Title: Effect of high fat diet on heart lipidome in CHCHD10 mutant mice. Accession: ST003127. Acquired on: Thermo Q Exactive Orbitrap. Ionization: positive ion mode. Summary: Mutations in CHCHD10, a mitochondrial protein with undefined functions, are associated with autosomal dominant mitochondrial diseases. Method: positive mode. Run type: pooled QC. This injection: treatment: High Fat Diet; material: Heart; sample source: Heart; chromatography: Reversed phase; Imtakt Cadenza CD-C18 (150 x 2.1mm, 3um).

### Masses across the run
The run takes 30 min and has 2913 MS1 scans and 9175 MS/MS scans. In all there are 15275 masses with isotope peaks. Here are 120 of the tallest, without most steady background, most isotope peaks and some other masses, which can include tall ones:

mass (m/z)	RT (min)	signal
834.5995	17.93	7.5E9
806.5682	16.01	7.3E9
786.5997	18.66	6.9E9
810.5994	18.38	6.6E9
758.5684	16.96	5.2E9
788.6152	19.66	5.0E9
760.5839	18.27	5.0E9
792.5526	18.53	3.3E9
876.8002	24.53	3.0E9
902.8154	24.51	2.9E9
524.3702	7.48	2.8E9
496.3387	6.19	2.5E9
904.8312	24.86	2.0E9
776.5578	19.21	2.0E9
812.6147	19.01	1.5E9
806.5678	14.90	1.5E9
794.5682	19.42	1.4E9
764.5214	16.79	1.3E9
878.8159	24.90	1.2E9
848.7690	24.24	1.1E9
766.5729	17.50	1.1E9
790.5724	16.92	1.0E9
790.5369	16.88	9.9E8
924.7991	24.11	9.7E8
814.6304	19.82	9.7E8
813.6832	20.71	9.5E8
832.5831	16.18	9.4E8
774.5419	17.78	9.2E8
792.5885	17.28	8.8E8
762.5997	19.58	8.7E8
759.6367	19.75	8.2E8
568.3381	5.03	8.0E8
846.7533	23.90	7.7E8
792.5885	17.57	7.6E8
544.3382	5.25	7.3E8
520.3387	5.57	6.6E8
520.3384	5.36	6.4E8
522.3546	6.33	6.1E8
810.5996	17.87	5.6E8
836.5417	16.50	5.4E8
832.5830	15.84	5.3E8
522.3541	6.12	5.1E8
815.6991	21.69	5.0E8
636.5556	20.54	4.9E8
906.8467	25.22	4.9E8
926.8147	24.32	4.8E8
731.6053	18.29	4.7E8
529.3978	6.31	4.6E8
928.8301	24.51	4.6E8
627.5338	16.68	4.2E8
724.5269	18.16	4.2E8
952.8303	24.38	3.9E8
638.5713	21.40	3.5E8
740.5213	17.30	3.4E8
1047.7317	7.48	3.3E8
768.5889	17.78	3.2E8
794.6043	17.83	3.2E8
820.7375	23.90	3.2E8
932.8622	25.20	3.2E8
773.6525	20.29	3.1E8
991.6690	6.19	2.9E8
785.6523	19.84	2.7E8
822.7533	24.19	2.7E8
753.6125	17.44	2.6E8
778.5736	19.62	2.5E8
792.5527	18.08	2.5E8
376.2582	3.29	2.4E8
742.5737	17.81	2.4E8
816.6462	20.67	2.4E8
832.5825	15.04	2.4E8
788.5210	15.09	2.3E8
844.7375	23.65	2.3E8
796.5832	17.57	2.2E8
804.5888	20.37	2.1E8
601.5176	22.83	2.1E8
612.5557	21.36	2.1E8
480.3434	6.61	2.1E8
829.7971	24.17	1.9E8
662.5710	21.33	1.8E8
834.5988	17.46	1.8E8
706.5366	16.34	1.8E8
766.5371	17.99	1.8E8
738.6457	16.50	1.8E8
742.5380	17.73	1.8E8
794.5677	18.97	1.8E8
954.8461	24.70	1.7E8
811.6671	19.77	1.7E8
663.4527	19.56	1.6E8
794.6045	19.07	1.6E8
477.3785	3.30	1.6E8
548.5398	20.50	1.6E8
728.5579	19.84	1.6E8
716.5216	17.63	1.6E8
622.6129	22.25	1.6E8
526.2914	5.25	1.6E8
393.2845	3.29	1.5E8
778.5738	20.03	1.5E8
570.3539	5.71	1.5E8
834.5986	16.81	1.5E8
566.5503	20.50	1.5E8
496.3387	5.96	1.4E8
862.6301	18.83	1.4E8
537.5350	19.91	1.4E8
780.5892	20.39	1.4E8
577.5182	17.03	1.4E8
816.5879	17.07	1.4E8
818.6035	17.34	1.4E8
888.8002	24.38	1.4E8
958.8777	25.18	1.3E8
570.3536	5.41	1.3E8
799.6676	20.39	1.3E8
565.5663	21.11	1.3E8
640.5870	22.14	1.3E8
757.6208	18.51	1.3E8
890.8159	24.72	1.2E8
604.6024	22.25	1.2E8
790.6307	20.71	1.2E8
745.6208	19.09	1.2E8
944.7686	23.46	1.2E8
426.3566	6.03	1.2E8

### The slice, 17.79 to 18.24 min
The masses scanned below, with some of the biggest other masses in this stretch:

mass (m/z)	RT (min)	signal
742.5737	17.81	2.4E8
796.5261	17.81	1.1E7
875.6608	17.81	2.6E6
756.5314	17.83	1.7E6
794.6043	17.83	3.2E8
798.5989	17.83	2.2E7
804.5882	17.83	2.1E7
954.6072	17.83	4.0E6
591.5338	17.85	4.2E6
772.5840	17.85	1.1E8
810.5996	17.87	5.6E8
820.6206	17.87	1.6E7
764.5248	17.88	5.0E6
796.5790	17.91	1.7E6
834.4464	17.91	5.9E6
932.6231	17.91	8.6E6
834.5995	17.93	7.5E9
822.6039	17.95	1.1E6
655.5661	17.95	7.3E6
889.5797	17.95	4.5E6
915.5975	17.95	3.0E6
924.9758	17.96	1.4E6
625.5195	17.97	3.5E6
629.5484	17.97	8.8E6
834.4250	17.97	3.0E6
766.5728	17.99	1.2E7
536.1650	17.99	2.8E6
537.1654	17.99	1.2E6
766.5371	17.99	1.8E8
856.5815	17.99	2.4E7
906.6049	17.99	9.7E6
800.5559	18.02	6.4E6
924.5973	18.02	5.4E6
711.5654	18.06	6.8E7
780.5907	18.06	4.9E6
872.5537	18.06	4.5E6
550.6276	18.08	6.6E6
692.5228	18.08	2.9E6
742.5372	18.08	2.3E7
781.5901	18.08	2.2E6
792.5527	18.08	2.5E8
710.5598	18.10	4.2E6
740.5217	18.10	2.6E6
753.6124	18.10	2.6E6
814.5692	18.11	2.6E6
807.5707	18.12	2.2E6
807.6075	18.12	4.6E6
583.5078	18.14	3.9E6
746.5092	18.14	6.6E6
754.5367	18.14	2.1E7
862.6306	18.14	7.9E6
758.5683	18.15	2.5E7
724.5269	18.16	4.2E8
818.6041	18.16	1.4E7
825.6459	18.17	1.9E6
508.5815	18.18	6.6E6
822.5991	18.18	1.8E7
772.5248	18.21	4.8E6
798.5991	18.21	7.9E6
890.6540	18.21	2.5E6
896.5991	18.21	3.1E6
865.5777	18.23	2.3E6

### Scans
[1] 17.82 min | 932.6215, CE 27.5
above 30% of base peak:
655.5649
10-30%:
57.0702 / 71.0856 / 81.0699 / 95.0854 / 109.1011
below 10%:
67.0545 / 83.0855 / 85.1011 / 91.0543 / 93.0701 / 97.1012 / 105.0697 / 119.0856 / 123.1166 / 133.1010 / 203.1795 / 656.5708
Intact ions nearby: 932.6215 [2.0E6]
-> phosphatidylinositol; PI 40:4; C49H87O13P; [M+NH4]+.
Peak assignments:
- 57.0702: C4H9+
- 67.0545: C5H7+
- 71.0856: C5H11+
- 81.0699: C6H9+
- 83.0855: C6H11+
- 85.1011: C6H13+
- 91.0543: C7H7+
- 93.0701: C7H9+
- 95.0854: C7H11+
- 97.1012: C7H13+
- 105.0697: C8H9+
- 109.1011: C8H13+
- 119.0856: C9H11+
- 123.1166: C9H15+
- 133.1010: C10H13+
- 203.1795: C15H23+
- 655.5649: C43H75O4+

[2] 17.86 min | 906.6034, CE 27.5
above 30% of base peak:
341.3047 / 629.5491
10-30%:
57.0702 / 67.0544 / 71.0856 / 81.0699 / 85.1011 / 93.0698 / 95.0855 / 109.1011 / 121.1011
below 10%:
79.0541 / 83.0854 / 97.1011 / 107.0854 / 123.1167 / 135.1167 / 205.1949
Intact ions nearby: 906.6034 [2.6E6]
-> PI 38:3, C47H85O13P, [M+NH4]+; phosphatidylinositol by its class-specific fragments.
Peak assignments:
- 57.0702: C4H9+
- 67.0544: C5H7+
- 71.0856: C5H11+
- 79.0541: C6H7+
- 81.0699: C6H9+
- 83.0854: C6H11+
- 85.1011: C6H13+
- 93.0698: C7H9+
- 95.0855: C7H11+
- 97.1011: C7H13+
- 107.0854: C8H11+
- 109.1011: C8H13+
- 121.1011: C9H13+
- 123.1167: C9H15+
- 135.1167: C10H15+
- 205.1949: C15H25+
- 341.3047: C21H41O3+
- 629.5491: C41H73O4+

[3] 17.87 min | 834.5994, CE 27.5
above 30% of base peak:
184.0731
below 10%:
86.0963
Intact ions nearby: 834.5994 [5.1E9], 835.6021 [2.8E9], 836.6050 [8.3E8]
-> Lipid PC 40:6 (C48H84NO8P, [M+H]+); chains and positions are not fixed. (p = 0.98).
Peak assignments:
- 86.0963: C5H12N+

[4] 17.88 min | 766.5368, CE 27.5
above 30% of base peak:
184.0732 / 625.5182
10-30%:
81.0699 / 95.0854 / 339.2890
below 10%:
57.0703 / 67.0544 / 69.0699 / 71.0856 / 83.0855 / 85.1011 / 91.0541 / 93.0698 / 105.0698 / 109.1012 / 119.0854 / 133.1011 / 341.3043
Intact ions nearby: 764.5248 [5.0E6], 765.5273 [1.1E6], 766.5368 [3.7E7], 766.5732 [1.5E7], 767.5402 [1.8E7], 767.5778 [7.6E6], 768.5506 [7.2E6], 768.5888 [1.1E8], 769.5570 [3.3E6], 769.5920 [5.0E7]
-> Composition C43H77NO8P+; not identified further. (p = 1.00). Likely class: Glycerophospholipids.
Peak assignments:
- 57.0703: C4H9+
- 67.0544: C5H7+
- 69.0699: C5H9+
- 71.0856: C5H11+
- 81.0699: C6H9+
- 83.0855: C6H11+
- 85.1011: C6H13+
- 91.0541: C7H7+
- 93.0698: C7H9+
- 95.0854: C7H11+
- 105.0698: C8H9+
- 109.1012: C8H13+
- 119.0854: C9H11+
- 133.1011: C10H13+
- 339.2890: C21H39O3+
- 341.3043: C21H41O3+
- 625.5182: C41H69O4+ loss of C2H8NO4P

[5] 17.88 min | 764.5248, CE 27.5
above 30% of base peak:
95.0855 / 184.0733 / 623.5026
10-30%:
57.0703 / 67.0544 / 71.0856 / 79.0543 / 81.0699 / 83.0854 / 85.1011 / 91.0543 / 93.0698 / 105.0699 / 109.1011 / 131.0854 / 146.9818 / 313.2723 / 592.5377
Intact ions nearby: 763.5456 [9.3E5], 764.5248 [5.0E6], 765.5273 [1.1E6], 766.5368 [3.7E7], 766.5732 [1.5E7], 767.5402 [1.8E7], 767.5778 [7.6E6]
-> Composition C43H75NO8P+; not identified further. (p = 1.00). Likely class: Glycerophospholipids.
Peak assignments:
- 57.0703: C4H9+
- 67.0544: C5H7+
- 71.0856: C5H11+
- 79.0543: C6H7+
- 81.0699: C6H9+
- 83.0854: C6H11+
- 85.1011: C6H13+
- 91.0543: C7H7+
- 93.0698: C7H9+
- 95.0855: C7H11+
- 105.0699: C8H9+
- 109.1011: C8H13+
- 131.0854: C10H11+
- 313.2723: C19H37O3+
- 623.5026: C41H67O4+ loss of C2H8NO4P

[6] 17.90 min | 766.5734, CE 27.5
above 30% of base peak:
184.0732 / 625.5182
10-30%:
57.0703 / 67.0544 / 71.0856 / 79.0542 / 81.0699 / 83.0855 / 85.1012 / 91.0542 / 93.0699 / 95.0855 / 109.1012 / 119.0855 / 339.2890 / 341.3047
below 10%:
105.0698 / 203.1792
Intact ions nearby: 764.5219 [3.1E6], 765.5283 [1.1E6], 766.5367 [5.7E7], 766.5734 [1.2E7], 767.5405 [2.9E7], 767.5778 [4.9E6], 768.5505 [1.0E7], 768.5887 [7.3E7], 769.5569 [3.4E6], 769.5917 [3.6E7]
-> Composition C44H81NO7P+; not identified further. (p = 0.90).
Peak assignments:
- 57.0703: C4H9+
- 67.0544: C5H7+
- 71.0856: C5H11+
- 79.0542: C6H7+
- 81.0699: C6H9+
- 83.0855: C6H11+
- 85.1012: C6H13+
- 91.0542: C7H7+
- 93.0699: C7H9+
- 95.0855: C7H11+
- 105.0698: C8H9+
- 109.1012: C8H13+
- 119.0855: C9H11+
- 203.1792: C15H23+
- 339.2890: C21H39O3+
- 341.3047: C21H41O3+

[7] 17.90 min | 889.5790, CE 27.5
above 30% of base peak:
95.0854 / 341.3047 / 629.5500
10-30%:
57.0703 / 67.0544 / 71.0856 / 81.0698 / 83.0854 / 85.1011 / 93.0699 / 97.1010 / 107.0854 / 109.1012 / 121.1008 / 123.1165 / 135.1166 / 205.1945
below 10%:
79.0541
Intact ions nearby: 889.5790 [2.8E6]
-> Elutes with scan 2, and together they fit one molecule, C47H85O13P, as [M+NH4]+ there and [M+H]+ here. A weak lead: PI 38:3, C47H85O13P, [M+H]+. (p = 0.51).
Peak assignments:
- 57.0703: C4H9+
- 67.0544: C5H7+
- 71.0856: C5H11+
- 79.0541: C6H7+
- 81.0698: C6H9+
- 83.0854: C6H11+
- 85.1011: C6H13+
- 93.0699: C7H9+
- 95.0854: C7H11+
- 97.1010: C7H13+
- 107.0854: C8H11+
- 109.1012: C8H13+
- 121.1008: C9H13+
- 123.1165: C9H15+
- 135.1166: C10H15+
- 205.1945: C15H25+
- 341.3047: C21H41O3+
- 629.5500: C41H73O4+

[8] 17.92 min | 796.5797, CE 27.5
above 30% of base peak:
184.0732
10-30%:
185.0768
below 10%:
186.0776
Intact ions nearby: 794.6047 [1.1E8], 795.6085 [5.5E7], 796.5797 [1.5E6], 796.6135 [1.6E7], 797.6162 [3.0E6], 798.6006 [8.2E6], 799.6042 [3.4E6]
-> Ion formula probably C45H83NO8P+.

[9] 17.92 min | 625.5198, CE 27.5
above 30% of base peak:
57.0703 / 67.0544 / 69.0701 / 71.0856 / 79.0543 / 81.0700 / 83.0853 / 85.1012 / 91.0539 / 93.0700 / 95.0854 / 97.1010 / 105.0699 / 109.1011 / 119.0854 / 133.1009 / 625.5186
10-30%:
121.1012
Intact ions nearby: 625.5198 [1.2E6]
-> C41H69O4+; most likely C41H70O5 as [M+H-H2O]+. No structure assigned. (p = 0.88). Likely class: Glycerolipids.
Peak assignments:
- 57.0703: C4H9+
- 67.0544: C5H7+
- 69.0701: C5H9+
- 71.0856: C5H11+
- 79.0543: C6H7+
- 81.0700: C6H9+
- 83.0853: C6H11+
- 85.1012: C6H13+
- 91.0539: C7H7+
- 93.0700: C7H9+
- 95.0854: C7H11+
- 97.1010: C7H13+
- 105.0699: C8H9+
- 109.1011: C8H13+
- 119.0854: C9H11+
- 121.1012: C9H13+
- 133.1009: C10H13+
- 625.5186: precursor

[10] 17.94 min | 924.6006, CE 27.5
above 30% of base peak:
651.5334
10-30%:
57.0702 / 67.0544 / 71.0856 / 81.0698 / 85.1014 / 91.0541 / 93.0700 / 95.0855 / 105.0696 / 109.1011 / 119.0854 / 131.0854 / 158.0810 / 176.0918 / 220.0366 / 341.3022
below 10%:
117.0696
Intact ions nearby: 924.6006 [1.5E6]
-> Ion formula probably C50H87NO12P+. (p = 0.58).
Peak assignments:
- 57.0702: C4H9+
- 67.0544: C5H7+
- 71.0856: C5H11+
- 81.0698: C6H9+
- 85.1014: C6H13+
- 91.0541: C7H7+
- 93.0700: C7H9+
- 95.0855: C7H11+
- 105.0696: C8H9+
- 109.1011: C8H13+
- 117.0696: C9H9+
- 119.0854: C9H11+
- 131.0854: C10H11+
- 158.0810: C7H12NO3+
- 176.0918: C7H14NO4+
- 220.0366: C7H11NO5P+

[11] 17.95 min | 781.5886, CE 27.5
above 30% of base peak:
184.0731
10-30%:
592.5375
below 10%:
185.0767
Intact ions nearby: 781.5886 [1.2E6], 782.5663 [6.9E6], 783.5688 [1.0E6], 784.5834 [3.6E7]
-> Ion formula probably C45H83NO7P+.

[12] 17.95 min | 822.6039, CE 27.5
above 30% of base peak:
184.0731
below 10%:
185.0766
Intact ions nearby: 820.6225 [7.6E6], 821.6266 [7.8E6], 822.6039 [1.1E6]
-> Formula only (level 4): ion C47H85NO8P+; adduct uncertain.

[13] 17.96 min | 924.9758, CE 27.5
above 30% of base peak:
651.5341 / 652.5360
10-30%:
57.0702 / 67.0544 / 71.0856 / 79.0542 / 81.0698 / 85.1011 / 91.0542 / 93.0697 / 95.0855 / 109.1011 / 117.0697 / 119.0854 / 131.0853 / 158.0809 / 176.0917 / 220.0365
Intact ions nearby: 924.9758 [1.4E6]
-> Low-mass fragments fit 158.0809 C7H12NO3+, 131.0853 C10H11+, 119.0854 C9H11+, 117.0697 C9H9+, 109.1011 C8H13+, 95.0855 C7H11+, 93.0697 C7H9+, 91.0542 C7H7+, 85.1011 C6H13+, 81.0698 C6H9+, 79.0542 C6H7+, 71.0856 C5H11+, 67.0544 C5H7+, 57.0702 C4H9+. Possible markers: 91.0542 (benzyl or tropylium).

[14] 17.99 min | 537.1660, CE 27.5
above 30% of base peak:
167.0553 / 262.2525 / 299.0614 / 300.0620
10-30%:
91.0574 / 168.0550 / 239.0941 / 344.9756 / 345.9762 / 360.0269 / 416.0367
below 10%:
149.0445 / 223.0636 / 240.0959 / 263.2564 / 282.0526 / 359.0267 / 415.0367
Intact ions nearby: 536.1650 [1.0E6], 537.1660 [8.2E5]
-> Reads as siloxane background ion. (p = 0.95)

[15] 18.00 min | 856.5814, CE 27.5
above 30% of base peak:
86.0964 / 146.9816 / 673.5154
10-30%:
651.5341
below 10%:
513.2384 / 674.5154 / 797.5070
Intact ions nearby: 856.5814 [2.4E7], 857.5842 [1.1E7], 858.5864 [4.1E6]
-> Appears at about the same time as scan 3, and the two masses fit one molecule, C48H84NO8P, as [M+H]+ there and [M+Na]+ here. So this ion is probably C48H84NNaO8P+.
Peak assignments:
- 86.0964: C5H12N+
- 146.9816: C2H5NaO4P+
- 513.2384: C27H39NaO6P+
- 797.5070: C45H75NaO8P+ loss of C3H9N

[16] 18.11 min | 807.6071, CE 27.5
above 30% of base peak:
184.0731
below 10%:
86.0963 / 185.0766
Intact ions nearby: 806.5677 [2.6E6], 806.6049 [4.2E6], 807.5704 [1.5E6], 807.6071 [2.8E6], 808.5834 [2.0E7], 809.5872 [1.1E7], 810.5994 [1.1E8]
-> Ion formula probably C47H85NO7P+.

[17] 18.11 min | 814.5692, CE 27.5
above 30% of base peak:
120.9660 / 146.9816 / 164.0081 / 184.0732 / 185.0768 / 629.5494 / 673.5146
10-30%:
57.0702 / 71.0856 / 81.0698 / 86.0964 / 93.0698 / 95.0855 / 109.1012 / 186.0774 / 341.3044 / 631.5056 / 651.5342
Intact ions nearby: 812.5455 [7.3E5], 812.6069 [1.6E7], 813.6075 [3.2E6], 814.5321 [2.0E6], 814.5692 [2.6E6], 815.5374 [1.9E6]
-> Low-mass fragments fit 109.1012 C8H13+, 95.0855 C7H11+, 93.0698 C7H9+, 86.0964 C5H12N+, 81.0698 C6H9+, 71.0856 C5H11+, 57.0702 C4H9+.

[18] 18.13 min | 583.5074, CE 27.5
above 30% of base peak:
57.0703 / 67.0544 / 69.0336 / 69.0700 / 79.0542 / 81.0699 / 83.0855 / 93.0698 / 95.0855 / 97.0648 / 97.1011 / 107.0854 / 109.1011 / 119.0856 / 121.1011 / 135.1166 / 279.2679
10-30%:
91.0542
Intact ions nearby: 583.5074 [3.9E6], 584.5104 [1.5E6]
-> Formula only (level 4): C39H66O3, [M+H]+.
Peak assignments:
- 57.0703: C4H9+
- 67.0544: C5H7+
- 69.0336: C4H5O+
- 69.0700: C5H9+
- 79.0542: C6H7+
- 81.0699: C6H9+
- 83.0855: C6H11+
- 91.0542: C7H7+
- 93.0698: C7H9+
- 95.0855: C7H11+
- 97.0648: C6H9O+
- 97.1011: C7H13+
- 107.0854: C8H11+
- 109.1011: C8H13+
- 119.0856: C9H11+
- 121.1011: C9H13+
- 135.1166: C10H15+
- 279.2679: C19H35O+

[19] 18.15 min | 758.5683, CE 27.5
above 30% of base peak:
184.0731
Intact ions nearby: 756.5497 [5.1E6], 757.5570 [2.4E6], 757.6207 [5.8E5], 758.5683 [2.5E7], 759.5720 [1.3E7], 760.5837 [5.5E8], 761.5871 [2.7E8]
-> Lipid PC 34:2 (C42H80NO8P, [M+H]+); chains and positions are not fixed. (p = 0.99)

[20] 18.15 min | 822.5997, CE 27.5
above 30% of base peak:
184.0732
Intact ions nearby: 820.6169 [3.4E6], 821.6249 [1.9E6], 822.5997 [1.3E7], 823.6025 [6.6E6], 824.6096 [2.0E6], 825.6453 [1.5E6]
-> Composition C47H85NO8P+; not identified further. (p = 0.99) Likely class: Glycerophospholipids.

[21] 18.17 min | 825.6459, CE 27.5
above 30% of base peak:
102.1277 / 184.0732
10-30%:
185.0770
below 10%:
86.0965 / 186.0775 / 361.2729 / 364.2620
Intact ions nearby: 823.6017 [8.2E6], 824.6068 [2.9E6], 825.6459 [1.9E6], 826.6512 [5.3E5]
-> Low-mass fragments fit 102.1277 C6H16N+, 86.0965 C5H12N+.

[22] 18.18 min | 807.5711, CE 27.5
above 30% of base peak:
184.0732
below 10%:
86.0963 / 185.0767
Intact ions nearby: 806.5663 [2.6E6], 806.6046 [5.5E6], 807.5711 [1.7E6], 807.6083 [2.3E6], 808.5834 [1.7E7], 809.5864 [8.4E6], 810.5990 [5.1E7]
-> Likely the lipid PC 38:6 (C46H80NO8P, [M+H]+). The selected precursor is its M+1 isotope peak. (p = 0.82) The spectrum may be mixed.

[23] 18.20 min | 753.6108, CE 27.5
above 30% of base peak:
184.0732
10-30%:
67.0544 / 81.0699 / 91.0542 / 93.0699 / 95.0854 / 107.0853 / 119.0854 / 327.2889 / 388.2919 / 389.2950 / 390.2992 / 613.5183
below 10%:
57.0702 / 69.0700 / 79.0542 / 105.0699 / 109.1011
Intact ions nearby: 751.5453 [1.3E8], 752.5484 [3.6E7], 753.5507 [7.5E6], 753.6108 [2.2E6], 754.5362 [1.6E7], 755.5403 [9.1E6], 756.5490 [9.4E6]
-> Low-mass fragments fit 119.0854 C9H11+, 109.1011 C8H13+, 107.0853 C8H11+, 105.0699 C8H9+, 95.0854 C7H11+, 93.0699 C7H9+, 91.0542 C7H7+, 81.0699 C6H9+, 79.0542 C6H7+, 69.0700 C5H9+, 67.0544 C5H7+, 57.0702 C4H9+. The spectrum may be mixed.

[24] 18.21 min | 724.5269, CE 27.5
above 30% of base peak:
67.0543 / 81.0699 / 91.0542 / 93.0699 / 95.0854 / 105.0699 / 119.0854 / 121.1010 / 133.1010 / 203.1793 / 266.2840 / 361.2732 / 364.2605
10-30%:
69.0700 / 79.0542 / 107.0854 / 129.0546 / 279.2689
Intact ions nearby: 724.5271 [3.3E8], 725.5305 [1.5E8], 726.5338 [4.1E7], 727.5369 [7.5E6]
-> Composition C41H75NO7P+; not identified further. (p = 1.00).
Peak assignments:
- 67.0543: C5H7+
- 69.0700: C5H9+
- 79.0542: C6H7+
- 81.0699: C6H9+
- 91.0542: C7H7+
- 93.0699: C7H9+
- 95.0854: C7H11+
- 105.0699: C8H9+
- 107.0854: C8H11+
- 119.0854: C9H11+
- 121.1010: C9H13+
- 129.0546: C6H9O3+
- 133.1010: C10H13+
- 203.1793: C15H23+
- 266.2840: C18H36N+
- 279.2689: C19H35O+
- 361.2732: C23H37O3+
- 364.2605: C18H39NO4P+

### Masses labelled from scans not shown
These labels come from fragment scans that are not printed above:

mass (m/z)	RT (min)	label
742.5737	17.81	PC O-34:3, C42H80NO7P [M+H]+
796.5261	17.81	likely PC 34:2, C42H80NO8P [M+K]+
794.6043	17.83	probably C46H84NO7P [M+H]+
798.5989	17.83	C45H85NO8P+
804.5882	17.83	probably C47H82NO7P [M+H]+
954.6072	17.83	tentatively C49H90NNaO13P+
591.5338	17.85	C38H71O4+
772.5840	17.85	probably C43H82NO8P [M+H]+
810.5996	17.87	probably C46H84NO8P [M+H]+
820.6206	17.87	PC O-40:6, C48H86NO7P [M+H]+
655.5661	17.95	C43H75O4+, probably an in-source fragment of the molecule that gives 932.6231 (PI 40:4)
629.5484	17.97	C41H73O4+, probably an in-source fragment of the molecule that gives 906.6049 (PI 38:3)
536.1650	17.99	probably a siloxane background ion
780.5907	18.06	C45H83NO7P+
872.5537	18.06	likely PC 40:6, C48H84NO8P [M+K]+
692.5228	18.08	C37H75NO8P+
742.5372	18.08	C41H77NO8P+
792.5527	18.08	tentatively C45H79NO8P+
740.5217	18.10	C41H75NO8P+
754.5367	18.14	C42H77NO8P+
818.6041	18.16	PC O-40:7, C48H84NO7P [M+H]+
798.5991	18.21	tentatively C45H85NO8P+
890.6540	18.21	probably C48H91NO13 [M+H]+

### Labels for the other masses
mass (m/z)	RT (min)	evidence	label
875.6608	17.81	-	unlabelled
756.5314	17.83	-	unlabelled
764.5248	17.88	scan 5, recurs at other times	C43H75NO8P+ (perhaps background, or a peak's tail)
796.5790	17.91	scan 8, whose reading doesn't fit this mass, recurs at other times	unlabelled (perhaps background, or a peak's tail)
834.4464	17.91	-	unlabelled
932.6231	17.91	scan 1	PI 40:4, C49H87O13P [M+NH4]+
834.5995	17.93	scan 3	PC 40:6, C48H84NO8P [M+H]+
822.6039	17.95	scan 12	C47H85NO8P+
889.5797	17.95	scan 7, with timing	probably [M+H]+ of the molecule that gives 906.6049 (PI 38:3)
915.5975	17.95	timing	probably [M+H]+ of the molecule that gives 932.6231 (PI 40:4)
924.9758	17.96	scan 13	unlabelled
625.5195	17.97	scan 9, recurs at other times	probably C41H70O5 [M+H-H2O]+ (perhaps background, or a peak's tail)
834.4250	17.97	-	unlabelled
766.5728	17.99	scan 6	C44H81NO7P+
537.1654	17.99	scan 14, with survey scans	probably an isotope peak of 536.1650
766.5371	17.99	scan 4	C43H77NO8P+
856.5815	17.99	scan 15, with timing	probably [M+Na]+ of the molecule that gives 834.5995 (PC 40:6)
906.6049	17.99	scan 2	PI 38:3, C47H85O13P [M+NH4]+
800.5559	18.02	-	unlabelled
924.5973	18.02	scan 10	tentatively C50H87NO12P+
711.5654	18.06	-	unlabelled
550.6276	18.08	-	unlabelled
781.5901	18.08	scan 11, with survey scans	probably an isotope peak of 780.5907
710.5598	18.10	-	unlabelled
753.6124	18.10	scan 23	unlabelled
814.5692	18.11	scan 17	unlabelled
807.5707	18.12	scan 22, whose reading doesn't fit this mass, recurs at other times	unlabelled (perhaps background, or a peak's tail)
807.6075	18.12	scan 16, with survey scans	probably an isotope peak of 806.6041
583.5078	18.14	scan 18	probably C39H66O3 [M+H]+
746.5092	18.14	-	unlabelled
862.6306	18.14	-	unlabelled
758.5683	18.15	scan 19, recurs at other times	PC 34:2, C42H80NO8P [M+H]+ (perhaps background, or a peak's tail)
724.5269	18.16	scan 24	C41H75NO7P+
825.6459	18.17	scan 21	unlabelled
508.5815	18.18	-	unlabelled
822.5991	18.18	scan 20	C47H85NO8P+
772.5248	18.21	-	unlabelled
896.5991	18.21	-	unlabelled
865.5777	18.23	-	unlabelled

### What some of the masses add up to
- At 17.91 min, 3 masses probably come from one molecule, PI 40:4 (C49H87O13P): 932.6231 [M+NH4]+, 915.5975 [M+H]+ and 655.5661 fragment.
- At 17.93 min, 2 masses probably come from one molecule, PC 40:6 (C48H84NO8P): 834.5995 [M+H]+ and 856.5815 [M+Na]+.
- At 17.99 min, 3 masses probably come from one molecule, PI 38:3 (C47H85O13P): 906.6049 [M+NH4]+, 889.5797 [M+H]+ and 629.5484 fragment.